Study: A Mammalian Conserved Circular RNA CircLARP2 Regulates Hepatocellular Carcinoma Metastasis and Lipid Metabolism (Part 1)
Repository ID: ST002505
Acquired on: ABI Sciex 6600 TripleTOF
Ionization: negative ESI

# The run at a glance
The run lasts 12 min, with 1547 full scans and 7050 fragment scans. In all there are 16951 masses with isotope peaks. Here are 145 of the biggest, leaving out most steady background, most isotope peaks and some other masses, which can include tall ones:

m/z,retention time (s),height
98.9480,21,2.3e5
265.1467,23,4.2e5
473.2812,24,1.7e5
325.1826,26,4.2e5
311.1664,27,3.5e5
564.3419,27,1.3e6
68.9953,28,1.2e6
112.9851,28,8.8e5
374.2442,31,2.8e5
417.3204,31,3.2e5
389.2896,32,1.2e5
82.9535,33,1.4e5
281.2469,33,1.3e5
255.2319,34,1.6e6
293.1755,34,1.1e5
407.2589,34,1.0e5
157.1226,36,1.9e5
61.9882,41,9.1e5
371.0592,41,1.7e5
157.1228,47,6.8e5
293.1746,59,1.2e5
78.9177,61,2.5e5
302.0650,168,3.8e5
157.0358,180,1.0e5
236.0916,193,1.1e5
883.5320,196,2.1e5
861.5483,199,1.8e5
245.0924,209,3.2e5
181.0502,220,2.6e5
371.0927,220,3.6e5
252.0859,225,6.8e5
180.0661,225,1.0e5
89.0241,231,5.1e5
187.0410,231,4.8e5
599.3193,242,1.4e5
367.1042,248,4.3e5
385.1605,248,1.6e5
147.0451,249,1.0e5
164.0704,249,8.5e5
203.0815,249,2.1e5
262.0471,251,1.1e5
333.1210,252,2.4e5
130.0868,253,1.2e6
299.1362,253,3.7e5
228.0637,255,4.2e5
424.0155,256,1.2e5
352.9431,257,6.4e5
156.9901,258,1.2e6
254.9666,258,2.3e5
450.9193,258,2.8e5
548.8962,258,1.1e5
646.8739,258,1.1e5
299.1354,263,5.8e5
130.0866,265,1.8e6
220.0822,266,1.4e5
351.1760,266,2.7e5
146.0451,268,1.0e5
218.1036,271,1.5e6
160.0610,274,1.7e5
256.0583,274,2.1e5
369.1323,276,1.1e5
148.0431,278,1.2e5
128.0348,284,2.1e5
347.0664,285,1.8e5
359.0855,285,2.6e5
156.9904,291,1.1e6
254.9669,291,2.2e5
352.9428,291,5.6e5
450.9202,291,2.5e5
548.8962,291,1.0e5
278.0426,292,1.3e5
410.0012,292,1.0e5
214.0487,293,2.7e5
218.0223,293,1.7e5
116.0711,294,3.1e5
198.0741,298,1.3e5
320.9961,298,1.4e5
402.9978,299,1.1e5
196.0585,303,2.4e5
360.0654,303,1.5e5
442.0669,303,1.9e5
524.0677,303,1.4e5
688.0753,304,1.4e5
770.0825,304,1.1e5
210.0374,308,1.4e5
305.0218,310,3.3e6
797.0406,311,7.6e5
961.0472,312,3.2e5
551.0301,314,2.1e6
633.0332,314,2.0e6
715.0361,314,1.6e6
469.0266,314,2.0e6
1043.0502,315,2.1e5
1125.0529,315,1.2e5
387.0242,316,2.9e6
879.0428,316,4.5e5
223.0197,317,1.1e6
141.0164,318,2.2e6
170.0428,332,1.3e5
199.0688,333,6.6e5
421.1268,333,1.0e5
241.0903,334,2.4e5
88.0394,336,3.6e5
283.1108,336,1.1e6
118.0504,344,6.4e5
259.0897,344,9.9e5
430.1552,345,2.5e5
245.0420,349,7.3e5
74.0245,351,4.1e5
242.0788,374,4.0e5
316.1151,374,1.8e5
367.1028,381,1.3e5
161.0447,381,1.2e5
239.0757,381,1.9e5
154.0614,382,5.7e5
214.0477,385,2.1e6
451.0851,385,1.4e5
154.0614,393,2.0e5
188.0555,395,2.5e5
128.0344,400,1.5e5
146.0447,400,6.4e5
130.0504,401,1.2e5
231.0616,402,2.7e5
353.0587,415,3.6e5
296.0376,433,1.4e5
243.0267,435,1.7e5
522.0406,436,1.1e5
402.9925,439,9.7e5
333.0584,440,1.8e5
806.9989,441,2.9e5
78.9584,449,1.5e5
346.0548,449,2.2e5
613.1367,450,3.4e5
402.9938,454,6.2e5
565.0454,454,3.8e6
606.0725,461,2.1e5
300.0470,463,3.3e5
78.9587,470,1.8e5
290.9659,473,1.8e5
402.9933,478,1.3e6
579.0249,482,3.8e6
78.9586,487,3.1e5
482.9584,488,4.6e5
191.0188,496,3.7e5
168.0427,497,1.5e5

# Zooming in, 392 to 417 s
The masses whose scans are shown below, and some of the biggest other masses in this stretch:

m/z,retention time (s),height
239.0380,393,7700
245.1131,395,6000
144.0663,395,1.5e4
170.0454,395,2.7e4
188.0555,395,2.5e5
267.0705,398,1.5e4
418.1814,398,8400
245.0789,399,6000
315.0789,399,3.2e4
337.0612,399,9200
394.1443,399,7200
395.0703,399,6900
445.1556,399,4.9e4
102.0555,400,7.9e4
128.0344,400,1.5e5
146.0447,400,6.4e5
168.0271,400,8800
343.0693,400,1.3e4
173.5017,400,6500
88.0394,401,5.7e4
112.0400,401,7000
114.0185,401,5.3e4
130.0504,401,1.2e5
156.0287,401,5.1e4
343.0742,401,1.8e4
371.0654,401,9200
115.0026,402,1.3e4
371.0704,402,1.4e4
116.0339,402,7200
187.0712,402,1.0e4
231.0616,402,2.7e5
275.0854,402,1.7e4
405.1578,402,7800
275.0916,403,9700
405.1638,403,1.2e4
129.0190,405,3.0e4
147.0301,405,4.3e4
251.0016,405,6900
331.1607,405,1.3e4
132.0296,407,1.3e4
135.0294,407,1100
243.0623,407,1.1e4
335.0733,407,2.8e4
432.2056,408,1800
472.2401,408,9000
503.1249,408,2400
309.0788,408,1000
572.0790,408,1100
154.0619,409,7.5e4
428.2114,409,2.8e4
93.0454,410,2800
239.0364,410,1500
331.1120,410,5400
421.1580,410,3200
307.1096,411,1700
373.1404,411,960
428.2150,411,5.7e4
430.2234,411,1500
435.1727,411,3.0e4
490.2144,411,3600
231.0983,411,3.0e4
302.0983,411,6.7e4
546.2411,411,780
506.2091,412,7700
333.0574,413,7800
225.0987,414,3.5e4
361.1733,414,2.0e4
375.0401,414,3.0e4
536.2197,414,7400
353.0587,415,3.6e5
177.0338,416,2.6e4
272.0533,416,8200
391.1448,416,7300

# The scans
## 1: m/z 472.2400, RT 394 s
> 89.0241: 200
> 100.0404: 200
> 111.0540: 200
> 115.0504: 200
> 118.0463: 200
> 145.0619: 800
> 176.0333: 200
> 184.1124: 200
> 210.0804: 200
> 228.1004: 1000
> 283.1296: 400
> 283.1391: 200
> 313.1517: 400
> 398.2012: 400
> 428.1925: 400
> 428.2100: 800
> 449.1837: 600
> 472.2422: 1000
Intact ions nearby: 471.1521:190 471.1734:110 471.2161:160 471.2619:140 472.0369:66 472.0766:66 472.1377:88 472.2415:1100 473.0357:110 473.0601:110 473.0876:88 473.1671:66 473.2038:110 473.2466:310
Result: By mass alone: 115.0504 C4H7N2O2-, 100.0404 C4H6NO2-, 89.0241 C3H5O3-. No confident formula. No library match.

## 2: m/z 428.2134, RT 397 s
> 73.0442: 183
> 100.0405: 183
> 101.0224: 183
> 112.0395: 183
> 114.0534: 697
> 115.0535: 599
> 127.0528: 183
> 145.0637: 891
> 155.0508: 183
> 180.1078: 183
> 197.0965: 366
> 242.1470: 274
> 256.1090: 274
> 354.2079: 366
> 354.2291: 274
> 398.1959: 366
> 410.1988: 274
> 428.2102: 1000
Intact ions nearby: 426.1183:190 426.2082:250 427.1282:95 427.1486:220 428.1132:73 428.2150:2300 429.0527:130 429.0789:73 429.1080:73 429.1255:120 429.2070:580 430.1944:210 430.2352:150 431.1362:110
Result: By mass alone: 100.0405 C4H6NO2-. No confident formula. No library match.

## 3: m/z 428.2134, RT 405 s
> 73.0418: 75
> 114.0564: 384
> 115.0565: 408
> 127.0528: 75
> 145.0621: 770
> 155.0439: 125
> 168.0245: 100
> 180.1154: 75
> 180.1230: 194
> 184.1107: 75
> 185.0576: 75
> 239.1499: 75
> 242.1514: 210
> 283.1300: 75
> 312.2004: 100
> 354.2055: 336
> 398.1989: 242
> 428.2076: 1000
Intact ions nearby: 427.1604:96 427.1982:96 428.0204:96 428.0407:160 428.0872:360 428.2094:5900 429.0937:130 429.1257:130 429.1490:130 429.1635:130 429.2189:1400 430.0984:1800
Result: By mass alone: 114.0564 C5H8NO2-, 73.0418 C2H5N2O-. No confident formula. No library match.

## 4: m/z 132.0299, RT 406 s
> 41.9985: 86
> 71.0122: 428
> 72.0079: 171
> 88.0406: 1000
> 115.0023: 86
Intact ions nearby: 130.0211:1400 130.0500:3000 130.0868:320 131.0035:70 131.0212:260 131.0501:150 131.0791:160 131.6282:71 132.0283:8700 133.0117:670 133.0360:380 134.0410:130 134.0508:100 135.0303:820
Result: Composition C4H6NO4-; not identified further. Estimated probability 1.00. Likely class: Carboxylic acids and derivatives.
Annotated peaks:
  115.0023: C4H3O4-
  88.0406: C3H6NO2-
  72.0079: C2H2NO2-
  41.9985: CNO-

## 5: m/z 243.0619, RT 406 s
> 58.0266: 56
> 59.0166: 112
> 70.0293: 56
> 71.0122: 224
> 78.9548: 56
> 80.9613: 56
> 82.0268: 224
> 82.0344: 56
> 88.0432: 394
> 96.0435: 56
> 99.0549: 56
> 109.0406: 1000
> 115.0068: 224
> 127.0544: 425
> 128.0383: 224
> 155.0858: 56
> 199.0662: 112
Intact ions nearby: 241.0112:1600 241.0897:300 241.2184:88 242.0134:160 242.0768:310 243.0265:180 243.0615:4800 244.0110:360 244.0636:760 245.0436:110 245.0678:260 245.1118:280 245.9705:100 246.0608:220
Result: Composition C9H11N2O6-; not identified further. A better scan would help confirm this. Much of the strong signal is not assigned to this ion.

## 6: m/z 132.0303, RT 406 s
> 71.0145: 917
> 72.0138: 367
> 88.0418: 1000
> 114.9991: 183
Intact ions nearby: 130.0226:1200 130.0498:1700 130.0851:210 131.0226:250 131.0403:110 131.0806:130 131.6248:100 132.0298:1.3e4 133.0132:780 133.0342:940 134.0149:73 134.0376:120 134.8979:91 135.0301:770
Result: [M-H]- of C4H7NO4, probably Aspartic acid, NC(CC(=O)O)C(=O)O. Estimated probability 0.83. Likely class: Carboxylic acids and derivatives.
Candidates for C4H7NO4 [M-H]-, with the chance of each:
  Aspartic acid, NC(CC(=O)O)C(=O)O: 0.83
  3-amino-4-hydroxy-2-oxobutanoic acid, NC(CO)C(=O)C(=O)O: 0.03
  not listed: 0.14
Annotated peaks:
  88.0418: C3H6NO2-
  71.0145: C3H3O2-

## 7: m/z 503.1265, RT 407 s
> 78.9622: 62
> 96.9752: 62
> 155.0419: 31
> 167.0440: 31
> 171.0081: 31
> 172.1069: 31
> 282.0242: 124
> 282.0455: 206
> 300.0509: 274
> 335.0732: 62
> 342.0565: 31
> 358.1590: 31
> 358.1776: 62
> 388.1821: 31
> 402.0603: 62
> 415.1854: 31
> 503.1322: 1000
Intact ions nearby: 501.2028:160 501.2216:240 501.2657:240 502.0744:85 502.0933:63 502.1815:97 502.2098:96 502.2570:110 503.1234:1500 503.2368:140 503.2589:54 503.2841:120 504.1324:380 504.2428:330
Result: C16H28N2O14P-; most likely C16H29N2O14P as [M-H]-. No structure assigned. A better scan would help confirm this. Estimated probability 0.87.
Candidates for C16H29N2O14P [M-H]-, with the chance of each:
  CC(=O)NC1C(OP(=O)(O)OC2OC(CO)C(O)C(O)C2NC(C)=O)OC(CO)C(O)C1O: 0.16
  diacetylchitobiose-6'-phosphate, CC(=O)NC1C(O)OC(CO)C(OC2OC(COP(=O)(O)O)C(O)C(O)C2NC(C)=O)C1O: 0.13
  alpha-ManpAc-(1-P-6)-ManpAc, CC(=O)NC1C(O)OC(COP(=O)(O)OC2OC(CO)C(O)C(O)C2NC(C)=O)C(O)C1O: 0.10
  CC(=O)NC1C(O)OC(COC2OC(CO)C(OP(=O)(O)O)C(O)C2NC(C)=O)C(O)C1O: 0.08
  not listed: 0.53
Annotated peaks:
  503.1322: precursor
  402.0603: C15H17NO10P-
  300.0509: C8H15NO9P-
  282.0455: C8H12NO10-
  282.0242: C4H13NO11P-

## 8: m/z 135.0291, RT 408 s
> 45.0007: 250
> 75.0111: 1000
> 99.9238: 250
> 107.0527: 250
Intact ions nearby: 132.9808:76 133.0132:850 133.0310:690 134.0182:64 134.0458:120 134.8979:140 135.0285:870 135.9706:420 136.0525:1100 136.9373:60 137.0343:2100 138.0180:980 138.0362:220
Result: Tentative composition C4H7O5-. Much of the strong signal is not assigned to this ion.

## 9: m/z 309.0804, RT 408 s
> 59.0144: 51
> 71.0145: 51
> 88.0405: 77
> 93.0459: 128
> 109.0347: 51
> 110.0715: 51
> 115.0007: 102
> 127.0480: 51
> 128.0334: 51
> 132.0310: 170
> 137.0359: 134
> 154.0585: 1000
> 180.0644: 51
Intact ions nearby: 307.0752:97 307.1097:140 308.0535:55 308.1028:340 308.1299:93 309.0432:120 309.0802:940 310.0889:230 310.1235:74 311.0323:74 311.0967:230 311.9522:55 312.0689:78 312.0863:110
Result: By mass alone: 88.0405 C3H6NO2-, 71.0145 C3H3O2-, 59.0144 C2H3O2-. No confident formula. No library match.

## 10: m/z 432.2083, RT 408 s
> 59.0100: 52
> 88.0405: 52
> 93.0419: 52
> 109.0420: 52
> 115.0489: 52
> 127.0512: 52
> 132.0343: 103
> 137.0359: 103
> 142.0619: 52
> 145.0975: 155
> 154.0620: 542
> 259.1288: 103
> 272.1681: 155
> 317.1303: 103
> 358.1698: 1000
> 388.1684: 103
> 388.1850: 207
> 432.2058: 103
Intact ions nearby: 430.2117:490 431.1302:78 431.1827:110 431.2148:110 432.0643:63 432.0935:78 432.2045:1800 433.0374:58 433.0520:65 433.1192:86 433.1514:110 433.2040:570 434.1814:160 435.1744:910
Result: By mass alone: 145.0975 C6H13N2O2-, 88.0405 C3H6NO2-. No confident formula. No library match.

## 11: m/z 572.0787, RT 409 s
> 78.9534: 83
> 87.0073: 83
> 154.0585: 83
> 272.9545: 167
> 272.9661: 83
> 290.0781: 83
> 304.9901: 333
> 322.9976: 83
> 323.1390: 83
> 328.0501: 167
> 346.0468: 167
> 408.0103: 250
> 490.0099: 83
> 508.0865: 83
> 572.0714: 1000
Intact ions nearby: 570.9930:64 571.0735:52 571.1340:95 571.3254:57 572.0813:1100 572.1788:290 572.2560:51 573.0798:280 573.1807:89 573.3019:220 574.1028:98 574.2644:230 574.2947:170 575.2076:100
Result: By mass alone: 87.0073 C3H3O3-. No confident formula. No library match.

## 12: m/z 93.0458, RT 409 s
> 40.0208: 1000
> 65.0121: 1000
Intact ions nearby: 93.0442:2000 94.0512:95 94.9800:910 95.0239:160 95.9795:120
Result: Tentative composition C5H5N2-. May be an in-source fragment. Much of the strong signal is not assigned to this ion.

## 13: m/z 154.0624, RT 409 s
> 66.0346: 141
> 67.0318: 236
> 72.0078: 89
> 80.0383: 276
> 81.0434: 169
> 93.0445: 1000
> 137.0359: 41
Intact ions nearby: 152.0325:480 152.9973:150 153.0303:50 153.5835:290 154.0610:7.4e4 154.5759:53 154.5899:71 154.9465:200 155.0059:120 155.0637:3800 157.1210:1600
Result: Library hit: histidine; C6H9N3O2; [M-H]-; NC(Cc1cnc[nH]1)C(=O)O. Compound class: Organic acids and derivatives > Carboxylic acids and derivatives.
Annotated peaks:
  137.0359: C6H5N2O2-
  93.0445: C5H5N2-
  72.0078: C2H2NO2-
  66.0346: C4H4N-

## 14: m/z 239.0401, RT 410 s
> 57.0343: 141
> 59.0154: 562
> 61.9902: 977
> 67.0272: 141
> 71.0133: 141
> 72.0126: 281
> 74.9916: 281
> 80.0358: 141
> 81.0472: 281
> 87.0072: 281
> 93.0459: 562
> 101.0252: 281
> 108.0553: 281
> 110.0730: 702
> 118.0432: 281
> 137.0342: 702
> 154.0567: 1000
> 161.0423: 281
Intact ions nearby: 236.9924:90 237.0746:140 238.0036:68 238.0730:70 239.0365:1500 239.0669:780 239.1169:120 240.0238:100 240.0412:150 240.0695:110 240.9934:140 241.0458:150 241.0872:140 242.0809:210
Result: By mass alone: 87.0072 C3H3O3-, 71.0133 C3H3O2-, 57.0343 C3H5O-. No confident formula. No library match.

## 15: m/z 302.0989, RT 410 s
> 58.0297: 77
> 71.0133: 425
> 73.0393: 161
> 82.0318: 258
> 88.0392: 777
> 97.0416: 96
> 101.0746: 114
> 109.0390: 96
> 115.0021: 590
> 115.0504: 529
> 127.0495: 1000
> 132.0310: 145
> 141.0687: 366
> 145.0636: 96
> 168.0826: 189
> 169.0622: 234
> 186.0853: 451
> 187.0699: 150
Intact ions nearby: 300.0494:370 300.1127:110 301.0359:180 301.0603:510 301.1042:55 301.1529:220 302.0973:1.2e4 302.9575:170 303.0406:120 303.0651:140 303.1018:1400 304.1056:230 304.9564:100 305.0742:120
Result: C11H16N3O7-; most likely C11H17N3O7 as [M-H]-. No structure assigned. Estimated probability 1.00. Likely class: Carboxylic acids and derivatives.
Candidates for C11H17N3O7 [M-H]-, with the chance of each:
  CC(=O)NC(CCC(N)=O)C(=O)NC(CC(=O)O)C(=O)O (in silico): 0.21
  not listed: 0.79
Annotated peaks:
  169.0622: C7H9N2O3-
  132.0310: C4H6NO4-
  115.0504: C4H7N2O2-
  97.0416: C4H5N2O-
  88.0392: C3H6NO2-
  73.0393: C2H5N2O-
  71.0133: C3H3O2-
  58.0297: C2H4NO-

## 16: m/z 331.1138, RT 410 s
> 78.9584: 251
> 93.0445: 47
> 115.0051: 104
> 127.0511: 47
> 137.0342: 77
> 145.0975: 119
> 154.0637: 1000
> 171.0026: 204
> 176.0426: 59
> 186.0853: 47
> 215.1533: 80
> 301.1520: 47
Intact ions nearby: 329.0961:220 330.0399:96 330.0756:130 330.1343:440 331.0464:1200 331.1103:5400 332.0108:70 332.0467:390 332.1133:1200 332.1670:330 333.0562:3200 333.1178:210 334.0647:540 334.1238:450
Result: Elutes with scan 13, and together they fit one molecule, C6H9N3O2, as [M-H]- there and [2M+Na-2H]- here. From this scan alone: By mass alone: 145.0975 C6H13N2O2-. No confident formula. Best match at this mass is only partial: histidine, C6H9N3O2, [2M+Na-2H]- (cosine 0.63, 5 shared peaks).

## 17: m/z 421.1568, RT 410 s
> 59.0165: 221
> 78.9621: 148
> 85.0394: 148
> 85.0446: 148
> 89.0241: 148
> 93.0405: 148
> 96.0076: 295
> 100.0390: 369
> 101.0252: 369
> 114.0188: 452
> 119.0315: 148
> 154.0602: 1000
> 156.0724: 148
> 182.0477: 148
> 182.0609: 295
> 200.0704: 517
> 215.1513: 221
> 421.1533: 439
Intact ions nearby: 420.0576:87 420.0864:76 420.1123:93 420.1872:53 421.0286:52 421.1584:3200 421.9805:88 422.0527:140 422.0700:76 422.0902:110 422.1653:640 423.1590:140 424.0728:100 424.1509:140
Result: C15H25N4O10-; most likely C15H26N4O10 as [M-H]-. No structure assigned. A better scan would help confirm this. Estimated probability 0.78.
Annotated peaks:
  421.1533: precursor
  215.1513: C9H19N4O2-
  182.0609: C12H8NO-
  114.0188: C4H4NO3-
  101.0252: C4H5O3-
  89.0241: C3H5O3-
  85.0394: C3H5N2O-

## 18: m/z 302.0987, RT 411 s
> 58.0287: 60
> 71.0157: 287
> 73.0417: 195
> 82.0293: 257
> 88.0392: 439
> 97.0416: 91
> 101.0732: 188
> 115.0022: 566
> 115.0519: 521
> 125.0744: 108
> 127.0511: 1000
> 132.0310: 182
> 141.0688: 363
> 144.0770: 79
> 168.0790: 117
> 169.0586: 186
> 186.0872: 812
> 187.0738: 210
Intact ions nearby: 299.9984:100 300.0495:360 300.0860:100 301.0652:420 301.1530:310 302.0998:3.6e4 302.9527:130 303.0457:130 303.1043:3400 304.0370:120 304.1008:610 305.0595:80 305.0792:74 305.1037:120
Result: C11H16N3O7-; most likely C11H17N3O7 as [M-H]-. No structure assigned. Estimated probability 1.00. Likely class: Carboxylic acids and derivatives.
Candidates for C11H17N3O7 [M-H]-, with the chance of each:
  CC(=O)NC(CCC(N)=O)C(=O)NC(CC(=O)O)C(=O)O (in silico): 0.21
  not listed: 0.79
Annotated peaks:
  187.0738: C7H11N2O4-
  186.0872: C7H12N3O3-
  144.0770: C5H10N3O2-
  132.0310: C4H6NO4-
  127.0511: C5H7N2O2-
  115.0519: C4H7N2O2-
  101.0732: C4H9N2O-
  97.0416: C4H5N2O-
  88.0392: C3H6NO2-
  82.0293: C4H4NO-
  73.0417: C2H5N2O-
  58.0287: C2H4NO-

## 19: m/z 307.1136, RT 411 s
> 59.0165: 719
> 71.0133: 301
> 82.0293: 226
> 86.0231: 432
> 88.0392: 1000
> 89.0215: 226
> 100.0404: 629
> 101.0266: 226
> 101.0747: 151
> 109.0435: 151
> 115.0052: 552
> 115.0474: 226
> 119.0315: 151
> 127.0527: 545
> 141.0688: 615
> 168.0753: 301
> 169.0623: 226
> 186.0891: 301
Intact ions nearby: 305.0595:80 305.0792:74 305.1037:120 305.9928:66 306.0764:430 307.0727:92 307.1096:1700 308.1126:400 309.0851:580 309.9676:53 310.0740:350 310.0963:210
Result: Composition C11H19N2O8-; not identified further. A better scan would help confirm this.

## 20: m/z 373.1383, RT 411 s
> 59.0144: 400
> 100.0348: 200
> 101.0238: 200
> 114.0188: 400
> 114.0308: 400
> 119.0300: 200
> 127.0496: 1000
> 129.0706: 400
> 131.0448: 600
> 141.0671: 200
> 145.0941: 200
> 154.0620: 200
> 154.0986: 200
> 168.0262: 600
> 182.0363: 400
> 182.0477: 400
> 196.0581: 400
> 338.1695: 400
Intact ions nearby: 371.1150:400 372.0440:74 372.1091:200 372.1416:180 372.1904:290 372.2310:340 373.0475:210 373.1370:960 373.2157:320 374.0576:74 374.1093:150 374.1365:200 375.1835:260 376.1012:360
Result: By mass alone: 114.0188 C4H4NO3-, 59.0144 C2H3O2-. No confident formula. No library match.

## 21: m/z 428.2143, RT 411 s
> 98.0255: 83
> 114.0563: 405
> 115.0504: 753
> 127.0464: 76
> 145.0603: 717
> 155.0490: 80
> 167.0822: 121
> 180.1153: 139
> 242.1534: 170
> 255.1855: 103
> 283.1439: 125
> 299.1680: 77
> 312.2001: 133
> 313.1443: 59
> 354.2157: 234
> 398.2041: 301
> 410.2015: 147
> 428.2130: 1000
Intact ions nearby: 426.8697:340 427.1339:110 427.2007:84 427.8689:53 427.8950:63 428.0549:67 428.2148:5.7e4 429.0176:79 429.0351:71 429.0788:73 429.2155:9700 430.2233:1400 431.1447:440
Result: C18H30N5O7-; most likely C18H31N5O7 as [M-H]-. No structure assigned. Estimated probability 0.91.
Annotated peaks:
  428.2130: precursor
  410.2015: C18H28N5O6-
  398.2041: C17H28N5O6-
  354.2157: C16H28N5O4-
  283.1439: C17H19N2O2-
  255.1855: C17H23N2-
  167.0822: C8H11N2O2-
  115.0504: C4H7N2O2-
  114.0563: C5H8NO2-
  98.0255: C4H4NO2-

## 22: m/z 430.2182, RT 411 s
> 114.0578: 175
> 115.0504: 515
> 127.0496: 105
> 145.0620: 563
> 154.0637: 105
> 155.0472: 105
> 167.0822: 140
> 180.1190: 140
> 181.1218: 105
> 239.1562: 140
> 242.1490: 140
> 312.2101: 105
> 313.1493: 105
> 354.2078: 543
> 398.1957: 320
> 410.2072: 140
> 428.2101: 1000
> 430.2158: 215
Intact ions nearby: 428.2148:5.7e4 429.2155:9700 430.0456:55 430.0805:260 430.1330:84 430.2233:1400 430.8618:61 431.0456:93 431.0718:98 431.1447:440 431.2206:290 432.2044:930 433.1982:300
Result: By mass alone: 115.0504 C4H7N2O2-. No confident formula. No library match.

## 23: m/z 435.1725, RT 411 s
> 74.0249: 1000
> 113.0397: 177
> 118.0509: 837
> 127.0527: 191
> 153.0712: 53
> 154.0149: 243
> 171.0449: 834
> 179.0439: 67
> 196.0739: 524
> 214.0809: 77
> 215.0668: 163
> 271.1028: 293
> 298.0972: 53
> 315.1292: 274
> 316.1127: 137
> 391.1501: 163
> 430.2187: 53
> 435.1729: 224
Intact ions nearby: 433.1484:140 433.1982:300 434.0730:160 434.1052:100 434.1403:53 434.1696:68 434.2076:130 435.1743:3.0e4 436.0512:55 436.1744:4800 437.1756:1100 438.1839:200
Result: C16H27N4O10-; most likely C16H28N4O10 as [M-H]-. No structure assigned. Estimated probability 0.98.
Candidates for C16H28N4O10 [M-H]-, with the chance of each:
  CC(=O)NC1C(NC(=O)CC(N)C(=O)NC(C(=O)O)C(C)O)OC(CO)C(O)C1O (in silico): 0.11
  not listed: 0.89
Annotated peaks:
  435.1729: precursor
  391.1501: C14H23N4O9-
  215.0668: C8H11N2O5-
  171.0449: C11H7O2-
  154.0149: C6H4NO4-
  153.0712: C12H9-
  118.0509: C4H8NO3-
  113.0397: C9H5-
  74.0249: C2H4NO2-

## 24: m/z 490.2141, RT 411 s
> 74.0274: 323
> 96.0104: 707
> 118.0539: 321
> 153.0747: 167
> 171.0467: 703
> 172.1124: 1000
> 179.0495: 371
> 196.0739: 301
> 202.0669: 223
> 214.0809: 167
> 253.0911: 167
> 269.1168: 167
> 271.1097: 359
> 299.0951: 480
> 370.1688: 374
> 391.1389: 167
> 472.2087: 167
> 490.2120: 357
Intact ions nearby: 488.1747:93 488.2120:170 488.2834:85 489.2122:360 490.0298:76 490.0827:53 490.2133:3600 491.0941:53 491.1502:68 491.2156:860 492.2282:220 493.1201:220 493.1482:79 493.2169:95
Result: By mass alone: 96.0104 C4H2NO2-. No confident formula. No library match.

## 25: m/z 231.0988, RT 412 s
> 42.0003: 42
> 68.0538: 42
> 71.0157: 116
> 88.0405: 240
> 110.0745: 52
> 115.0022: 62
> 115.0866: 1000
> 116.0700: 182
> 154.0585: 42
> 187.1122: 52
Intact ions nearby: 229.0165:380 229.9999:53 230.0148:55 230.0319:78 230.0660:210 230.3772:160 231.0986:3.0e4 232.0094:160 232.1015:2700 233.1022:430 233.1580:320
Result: C9H15N2O5-; most likely C9H16N2O5 as [M-H]-. No structure assigned. Estimated probability 0.99. Likely class: Carboxylic acids and derivatives.
Candidates for C9H16N2O5 [M-H]-, with the chance of each:
  H-val-asp-oh, CC(C)C(N)C(=O)NC(CC(=O)O)C(=O)O: 0.35
  not listed: 0.65
Annotated peaks:
  115.0866: C5H11N2O-
  115.0022: C4H3O4-
  88.0405: C3H6NO2-

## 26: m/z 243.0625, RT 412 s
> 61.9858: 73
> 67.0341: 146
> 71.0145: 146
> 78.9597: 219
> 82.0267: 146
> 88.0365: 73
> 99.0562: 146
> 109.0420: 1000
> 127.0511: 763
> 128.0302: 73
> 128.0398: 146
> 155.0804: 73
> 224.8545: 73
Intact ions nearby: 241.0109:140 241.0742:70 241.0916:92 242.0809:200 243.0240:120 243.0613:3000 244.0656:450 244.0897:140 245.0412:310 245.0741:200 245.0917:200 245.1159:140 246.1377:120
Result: [M-H]- of C9H12N2O6; a weak lead is PyroGlu-Asp, O=C(O)CC(NC(=O)C1CCC(=O)N1)C(=O)O or something close to it. Estimated probability 0.65.
Annotated peaks:
  127.0511: C5H7N2O2-
  109.0420: C5H5N2O-
  99.0562: C4H7N2O-
  71.0145: C3H3O2-

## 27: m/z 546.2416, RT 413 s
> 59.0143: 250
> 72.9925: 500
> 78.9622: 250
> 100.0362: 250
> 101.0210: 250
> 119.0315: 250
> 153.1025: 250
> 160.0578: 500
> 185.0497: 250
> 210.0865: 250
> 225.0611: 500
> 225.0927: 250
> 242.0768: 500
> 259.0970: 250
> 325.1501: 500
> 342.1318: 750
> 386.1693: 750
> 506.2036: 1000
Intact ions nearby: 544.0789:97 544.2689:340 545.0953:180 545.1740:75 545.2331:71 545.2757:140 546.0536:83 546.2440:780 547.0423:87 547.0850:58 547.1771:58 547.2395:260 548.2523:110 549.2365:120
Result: By mass alone: 72.9925 C2HO3-, 59.0143 C2H3O2-. No confident formula. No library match.

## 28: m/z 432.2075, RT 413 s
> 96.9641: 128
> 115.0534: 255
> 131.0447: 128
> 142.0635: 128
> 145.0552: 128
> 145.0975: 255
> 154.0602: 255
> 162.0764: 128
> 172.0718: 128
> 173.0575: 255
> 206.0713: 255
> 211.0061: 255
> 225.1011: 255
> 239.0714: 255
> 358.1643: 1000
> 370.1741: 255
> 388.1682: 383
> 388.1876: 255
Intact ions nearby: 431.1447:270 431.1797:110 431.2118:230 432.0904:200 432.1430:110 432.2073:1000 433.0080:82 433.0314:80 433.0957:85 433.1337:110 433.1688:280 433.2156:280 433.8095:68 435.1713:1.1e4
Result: By mass alone: 145.0975 C6H13N2O2-. No confident formula. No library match.

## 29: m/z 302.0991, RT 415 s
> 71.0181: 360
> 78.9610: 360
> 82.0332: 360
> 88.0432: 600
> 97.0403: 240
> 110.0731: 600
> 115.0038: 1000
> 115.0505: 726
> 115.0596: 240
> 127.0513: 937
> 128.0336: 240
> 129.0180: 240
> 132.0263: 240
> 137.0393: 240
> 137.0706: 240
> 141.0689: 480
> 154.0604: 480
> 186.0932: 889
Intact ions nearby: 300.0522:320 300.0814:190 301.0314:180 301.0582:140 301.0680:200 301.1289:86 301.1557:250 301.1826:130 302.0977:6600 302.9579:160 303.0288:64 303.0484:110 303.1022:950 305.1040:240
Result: C11H16N3O7-; most likely C11H17N3O7 as [M-H]-. No structure assigned.

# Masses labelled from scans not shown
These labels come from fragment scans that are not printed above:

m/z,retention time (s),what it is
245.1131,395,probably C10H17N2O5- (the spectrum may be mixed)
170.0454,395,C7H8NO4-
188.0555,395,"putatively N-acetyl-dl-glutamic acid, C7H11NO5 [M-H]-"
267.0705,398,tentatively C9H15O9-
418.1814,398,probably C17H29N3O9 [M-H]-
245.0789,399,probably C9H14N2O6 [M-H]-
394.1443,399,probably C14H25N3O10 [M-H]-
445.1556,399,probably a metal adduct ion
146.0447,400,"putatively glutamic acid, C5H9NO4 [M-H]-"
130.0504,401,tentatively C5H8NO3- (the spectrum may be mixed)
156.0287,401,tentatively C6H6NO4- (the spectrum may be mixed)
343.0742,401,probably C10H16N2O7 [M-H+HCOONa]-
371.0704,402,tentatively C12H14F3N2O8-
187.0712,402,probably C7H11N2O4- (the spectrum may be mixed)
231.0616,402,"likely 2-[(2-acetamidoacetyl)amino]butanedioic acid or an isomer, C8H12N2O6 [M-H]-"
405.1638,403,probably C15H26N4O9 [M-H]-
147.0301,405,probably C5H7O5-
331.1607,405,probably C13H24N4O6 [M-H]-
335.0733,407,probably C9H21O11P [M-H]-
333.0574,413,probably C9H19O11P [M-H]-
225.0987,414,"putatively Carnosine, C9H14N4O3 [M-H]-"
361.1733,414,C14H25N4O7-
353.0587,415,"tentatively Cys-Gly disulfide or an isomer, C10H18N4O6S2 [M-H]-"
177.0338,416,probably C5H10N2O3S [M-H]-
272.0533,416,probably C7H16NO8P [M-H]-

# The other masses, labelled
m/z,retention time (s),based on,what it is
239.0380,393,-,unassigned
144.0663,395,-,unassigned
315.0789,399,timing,probably [2M+Na-2H]- of the molecule that gives 146.0447 (putatively glutamic acid)
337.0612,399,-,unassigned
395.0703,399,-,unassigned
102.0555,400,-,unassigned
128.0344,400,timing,probably [M-H-H2O]- of the molecule that gives 146.0447 (putatively glutamic acid)
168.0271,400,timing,probably [M+Na-2H]- of the molecule that gives 146.0447 (putatively glutamic acid)
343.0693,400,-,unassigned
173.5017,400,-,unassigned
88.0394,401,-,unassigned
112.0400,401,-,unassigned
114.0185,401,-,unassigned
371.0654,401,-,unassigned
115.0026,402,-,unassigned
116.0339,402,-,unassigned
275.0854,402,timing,probably [M-H]- of the molecule that gives 343.0742 (C10H16N2O7)
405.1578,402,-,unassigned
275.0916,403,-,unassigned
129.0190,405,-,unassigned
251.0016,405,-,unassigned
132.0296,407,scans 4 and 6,"likely Aspartic acid, C4H7NO4 [M-H]-"
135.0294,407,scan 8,tentatively C4H7O5- (the spectrum may be mixed)
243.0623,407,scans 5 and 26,"tentatively PyroGlu-Asp or an isomer, C9H12N2O6 [M-H]-"
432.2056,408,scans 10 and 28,unassigned
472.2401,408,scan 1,unassigned
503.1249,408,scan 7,probably C16H29N2O14P [M-H]-
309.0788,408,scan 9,unassigned
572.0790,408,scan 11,unassigned
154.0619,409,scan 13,"putatively histidine, C6H9N3O2 [M-H]-"
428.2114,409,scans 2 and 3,unassigned
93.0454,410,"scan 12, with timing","C5H5N2-, probably an in-source fragment of the molecule that gives 154.0619 (putatively histidine)"
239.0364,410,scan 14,unassigned
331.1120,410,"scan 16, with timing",probably [2M+Na-2H]- of the molecule that gives 154.0619 (putatively histidine)
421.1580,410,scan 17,probably C15H26N4O10 [M-H]-
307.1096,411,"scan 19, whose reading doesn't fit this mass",unassigned
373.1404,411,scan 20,unassigned
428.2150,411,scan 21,probably C18H31N5O7 [M-H]-
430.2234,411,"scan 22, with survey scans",probably an isotope peak of 428.2114
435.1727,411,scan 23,probably C16H28N4O10 [M-H]-
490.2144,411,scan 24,unassigned
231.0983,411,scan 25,probably C9H16N2O5 [M-H]-
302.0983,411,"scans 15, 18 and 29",probably C11H17N3O7 [M-H]-
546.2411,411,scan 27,unassigned
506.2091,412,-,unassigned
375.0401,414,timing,probably [M+Na-2H]- of the molecule that gives 353.0587 (tentatively Cys-Gly disulfide or an isomer)
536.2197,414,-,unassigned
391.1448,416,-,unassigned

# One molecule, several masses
- At 400 s, 4 masses probably come from one molecule, putatively glutamic acid (C5H9NO4): 146.0447 [M-H]-, 168.0271 [M+Na-2H]-, 128.0344 [M-H-H2O]- and 315.0789 [2M+Na-2H]-.
- At 401 s, 2 masses probably come from one molecule, C10H16N2O7: 343.0742 [M-H+HCOONa]- and 275.0854 [M-H]-.
- At 409 s, 3 masses probably come from one molecule, putatively histidine (C6H9N3O2): 154.0619 [M-H]-, 331.1120 [2M+Na-2H]- and 93.0454 fragment.
- At 415 s, 2 masses probably come from one molecule, tentatively Cys-Gly disulfide or an isomer (C10H18N4O6S2): 353.0587 [M-H]- and 375.0401 [M+Na-2H]-.